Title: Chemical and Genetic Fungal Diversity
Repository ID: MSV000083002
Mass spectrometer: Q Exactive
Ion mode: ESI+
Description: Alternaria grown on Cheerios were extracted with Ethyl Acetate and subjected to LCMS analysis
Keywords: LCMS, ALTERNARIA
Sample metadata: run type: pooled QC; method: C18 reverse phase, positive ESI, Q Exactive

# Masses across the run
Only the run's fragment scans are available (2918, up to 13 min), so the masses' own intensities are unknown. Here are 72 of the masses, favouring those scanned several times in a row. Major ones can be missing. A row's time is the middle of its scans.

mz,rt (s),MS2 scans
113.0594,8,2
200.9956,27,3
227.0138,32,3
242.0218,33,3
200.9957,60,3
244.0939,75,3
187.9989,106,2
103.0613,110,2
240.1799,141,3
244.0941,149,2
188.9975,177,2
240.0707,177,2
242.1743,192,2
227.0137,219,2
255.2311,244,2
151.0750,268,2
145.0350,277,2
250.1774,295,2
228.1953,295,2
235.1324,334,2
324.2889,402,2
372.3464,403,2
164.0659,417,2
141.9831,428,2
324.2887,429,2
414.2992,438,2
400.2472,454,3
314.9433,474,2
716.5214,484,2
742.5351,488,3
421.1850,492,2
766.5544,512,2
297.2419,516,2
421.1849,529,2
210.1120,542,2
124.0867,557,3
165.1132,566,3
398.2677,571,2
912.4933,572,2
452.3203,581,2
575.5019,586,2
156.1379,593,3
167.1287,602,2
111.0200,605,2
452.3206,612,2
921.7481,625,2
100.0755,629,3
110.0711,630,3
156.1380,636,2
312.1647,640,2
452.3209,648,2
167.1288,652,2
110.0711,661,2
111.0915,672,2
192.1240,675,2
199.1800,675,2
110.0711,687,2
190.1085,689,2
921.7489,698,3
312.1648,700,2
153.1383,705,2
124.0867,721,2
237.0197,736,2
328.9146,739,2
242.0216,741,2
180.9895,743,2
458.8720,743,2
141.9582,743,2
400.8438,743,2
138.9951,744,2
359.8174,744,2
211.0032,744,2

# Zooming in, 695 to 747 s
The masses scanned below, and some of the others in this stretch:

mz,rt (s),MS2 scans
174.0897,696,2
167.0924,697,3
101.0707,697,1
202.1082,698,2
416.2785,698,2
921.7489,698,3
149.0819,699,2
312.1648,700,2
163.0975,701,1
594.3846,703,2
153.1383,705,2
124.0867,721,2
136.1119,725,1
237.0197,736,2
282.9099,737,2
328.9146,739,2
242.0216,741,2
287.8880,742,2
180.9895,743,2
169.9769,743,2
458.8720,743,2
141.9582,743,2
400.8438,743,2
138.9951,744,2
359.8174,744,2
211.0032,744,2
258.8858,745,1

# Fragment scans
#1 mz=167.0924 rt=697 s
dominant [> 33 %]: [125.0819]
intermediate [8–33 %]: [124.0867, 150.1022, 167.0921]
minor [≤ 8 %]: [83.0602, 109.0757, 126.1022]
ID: Likely formula C7H10N4O ([M+H]+, ion C7H11N4O+). Confidence 0.95. Likely class: Organonitrogen compounds.
Ranked candidates for C7H10N4O [M+H]+:
CC(=O)Nc1nc(C)nc(C)n1 (in silico), p=6%
CC(=O)Nc1nnc(C)c(C)n1 (in silico), p=5%
N-[6-(methylamino)pyrimidin-4-yl]acetamide, CNc1cc(NC(C)=O)ncn1, p=4%
other, p=85%
Annotated peaks:
167.0921 = C7H11N4O+ precursor
125.0819 = C5H9N4+ loss of C2H2O
124.0867 = C6H10N3+ loss of HNCO
109.0757 = C6H9N2+ loss of CH2N2O
83.0602 = C4H7N2+ loss of C3H4N2O

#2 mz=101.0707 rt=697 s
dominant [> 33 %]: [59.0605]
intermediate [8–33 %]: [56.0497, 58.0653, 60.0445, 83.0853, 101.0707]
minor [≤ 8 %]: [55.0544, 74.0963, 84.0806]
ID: Likely formula C4H8N2O ([M+H]+, ion C4H9N2O+). Confidence 0.90. Likely class: Carboxylic acids and derivatives.
Ranked candidates for C4H8N2O [M+H]+:
CC(=O)N(C)C=N (in silico), p=20%
other, p=80%
Annotated peaks:
101.0707 = C4H9N2O+ precursor
60.0445 = C2H6NO+ loss of C2H3N
59.0605 = C2H7N2+ loss of C2H2O
58.0653 = C3H8N+ loss of HNCO
56.0497 = C3H6N+ loss of CH3NO

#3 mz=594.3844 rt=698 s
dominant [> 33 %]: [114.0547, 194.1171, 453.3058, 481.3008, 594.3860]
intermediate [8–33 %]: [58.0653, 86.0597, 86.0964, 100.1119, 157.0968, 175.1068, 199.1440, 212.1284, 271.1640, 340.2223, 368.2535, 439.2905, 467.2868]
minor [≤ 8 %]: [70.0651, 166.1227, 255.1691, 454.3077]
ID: Likely formula C30H51N5O7 ([M+H]+, ion C30H52N5O7+). Confidence 0.98. Likely class: Peptidomimetics.
Ranked candidates for C30H51N5O7 [M+H]+:
Destruxin B, CCC(C)C1N=C(O)C2CCCN2C(=O)C(CC(C)C)OC(=O)CCN=C(O)C(C)N(C)C(=O)C(C(C)C)N(C)C1=O, p=10%
Bursaphelocide-B, CCC(C)C1N=C(O)C2CCCN2C(=O)C(C(C)CC)OC(=O)CCN=C(O)C(C)N(C)C(=O)C(C(C)C)N(C)C1=O, p=5%
other, p=85%
Annotated peaks:
594.3860 = C30H52N5O7+ precursor
481.3008 = C24H41N4O6+
453.3058 = C23H41N4O5+
439.2905 = C22H39N4O5+
368.2535 = C19H34N3O4+
340.2223 = C17H30N3O4+
271.1640 = C13H23N2O4+
255.1691 = C13H23N2O3+
212.1284 = C11H18NO3+
199.1440 = C10H19N2O2+
194.1171 = C11H16NO2+
175.1068 = C7H15N2O3+
166.1227 = C10H16NO+
157.0968 = C7H13N2O2+
114.0547 = C5H8NO2+
100.1119 = C6H14N+
86.0964 = C5H12N+
86.0597 = C4H8NO+
70.0651 = C4H8N+
58.0653 = C3H8N+

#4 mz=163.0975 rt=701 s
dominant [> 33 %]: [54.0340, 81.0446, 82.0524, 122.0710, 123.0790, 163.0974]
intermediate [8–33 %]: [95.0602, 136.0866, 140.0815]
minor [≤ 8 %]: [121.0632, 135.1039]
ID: The ion is C8H11N4+. Confidence 1.00.
Annotated peaks:
163.0974 = C8H11N4+ precursor
136.0866 = C7H10N3+ loss of HCN
123.0790 = C6H9N3+•
122.0710 = C6H8N3+ loss of C2H3N
95.0602 = C5H7N2+ loss of C3H4N2
81.0446 = C4H5N2+ loss of C4H6N2
54.0340 = C3H4N+

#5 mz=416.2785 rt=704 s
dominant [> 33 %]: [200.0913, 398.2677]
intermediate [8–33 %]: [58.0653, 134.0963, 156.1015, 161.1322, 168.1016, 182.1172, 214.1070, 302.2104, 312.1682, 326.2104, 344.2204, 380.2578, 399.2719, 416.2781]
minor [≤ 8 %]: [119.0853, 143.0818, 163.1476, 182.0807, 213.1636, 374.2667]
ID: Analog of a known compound (CCC(C)c1c(O)c(C(=O)C2C3C(C)CC(C)CC3C=CC2C2(C)OC2C)c(O)n1C); mass difference -14.0157, -CH2. Formula C25H37NO4, [M+H]+. Likely change: one CH2 fewer (demethylated form or lower homolog). The formula is firmer than the structure.
Annotated peaks:
416.2781 = C25H38NO4+ precursor
398.2677 = C25H36NO3+ loss of H2O
380.2578 = C25H34NO2+ loss of 2 H2O
374.2667 = C23H36NO3+ loss of C2H2O
344.2204 = C21H30NO3+ loss of C4H8O
326.2104 = C21H28NO2+ loss of C4H10O2
302.2104 = C19H28NO2+
214.1070 = C10H16NO4+
213.1636 = C16H21+
200.0913 = C9H14NO4+
182.1172 = C10H16NO2+
182.0807 = C9H12NO3+
168.1016 = C9H14NO2+
163.1476 = C12H19+
161.1322 = C12H17+
156.1015 = C8H14NO2+
119.0853 = C9H11+

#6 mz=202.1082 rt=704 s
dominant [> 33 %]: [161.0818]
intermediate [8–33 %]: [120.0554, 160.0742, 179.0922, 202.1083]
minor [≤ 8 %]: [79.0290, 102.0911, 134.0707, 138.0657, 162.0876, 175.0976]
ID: The ion is C10H12N5+. Confidence 0.99.
Annotated peaks:
202.1083 = C10H12N5+ precursor
175.0976 = C9H11N4+ loss of HCN
161.0818 = C8H9N4+ loss of C2H3N
134.0707 = C7H8N3+ loss of C3H4N2
120.0554 = C6H6N3+ loss of C4H6N2
79.0290 = C4H3N2+

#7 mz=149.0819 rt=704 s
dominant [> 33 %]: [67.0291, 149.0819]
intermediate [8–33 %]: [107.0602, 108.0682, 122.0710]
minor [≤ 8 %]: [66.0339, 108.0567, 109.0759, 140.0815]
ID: The ion is C7H9N4+. Confidence 1.00.
Annotated peaks:
149.0819 = C7H9N4+ precursor
122.0710 = C6H8N3+ loss of HCN
109.0759 = C6H9N2+ loss of CN2
108.0682 = C6H8N2+•
107.0602 = C6H7N2+ loss of CH2N2
67.0291 = C3H3N2+ loss of C4H6N2
66.0339 = C4H4N+ loss of C3H5N3

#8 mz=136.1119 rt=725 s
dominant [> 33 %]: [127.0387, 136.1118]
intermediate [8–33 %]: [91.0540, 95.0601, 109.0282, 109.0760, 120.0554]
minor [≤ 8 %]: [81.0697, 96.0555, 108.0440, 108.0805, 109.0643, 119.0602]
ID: Tentative composition C9H14N+.

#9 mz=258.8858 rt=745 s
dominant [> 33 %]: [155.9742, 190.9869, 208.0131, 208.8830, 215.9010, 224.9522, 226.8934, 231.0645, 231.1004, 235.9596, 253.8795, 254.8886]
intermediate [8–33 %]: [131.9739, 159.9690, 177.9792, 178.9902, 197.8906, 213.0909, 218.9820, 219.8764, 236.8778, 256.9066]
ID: Likely inorganic or metal-containing ion. Confidence 0.80.

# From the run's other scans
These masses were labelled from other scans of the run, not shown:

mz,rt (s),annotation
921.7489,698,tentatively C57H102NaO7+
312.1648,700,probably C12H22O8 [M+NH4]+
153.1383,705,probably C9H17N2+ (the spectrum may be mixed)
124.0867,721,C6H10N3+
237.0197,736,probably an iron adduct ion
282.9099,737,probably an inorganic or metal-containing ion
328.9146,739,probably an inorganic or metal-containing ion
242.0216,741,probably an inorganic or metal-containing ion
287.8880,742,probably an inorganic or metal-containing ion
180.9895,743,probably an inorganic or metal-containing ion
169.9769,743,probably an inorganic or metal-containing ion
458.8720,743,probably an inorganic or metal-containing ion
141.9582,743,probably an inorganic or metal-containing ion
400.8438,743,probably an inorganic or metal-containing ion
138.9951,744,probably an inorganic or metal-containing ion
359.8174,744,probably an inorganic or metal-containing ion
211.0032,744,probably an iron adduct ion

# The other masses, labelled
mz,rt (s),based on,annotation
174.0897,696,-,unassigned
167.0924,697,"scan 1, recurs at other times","probably C7H10N4O [M+H]+ (perhaps background, or a peak's tail)"
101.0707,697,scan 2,probably C4H8N2O [M+H]+
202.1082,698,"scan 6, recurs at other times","C10H12N5+ (perhaps background, or a peak's tail)"
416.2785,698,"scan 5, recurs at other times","probably C25H37NO4 [M+H]+ (perhaps background, or a peak's tail)"
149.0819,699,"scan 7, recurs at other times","C7H9N4+ (perhaps background, or a peak's tail)"
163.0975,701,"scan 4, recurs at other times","C8H11N4+ (perhaps background, or a peak's tail)"
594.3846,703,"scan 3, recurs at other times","probably C30H51N5O7 [M+H]+ (perhaps background, or a peak's tail)"
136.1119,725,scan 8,tentatively C9H14N+
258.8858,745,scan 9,probably an inorganic or metal-containing ion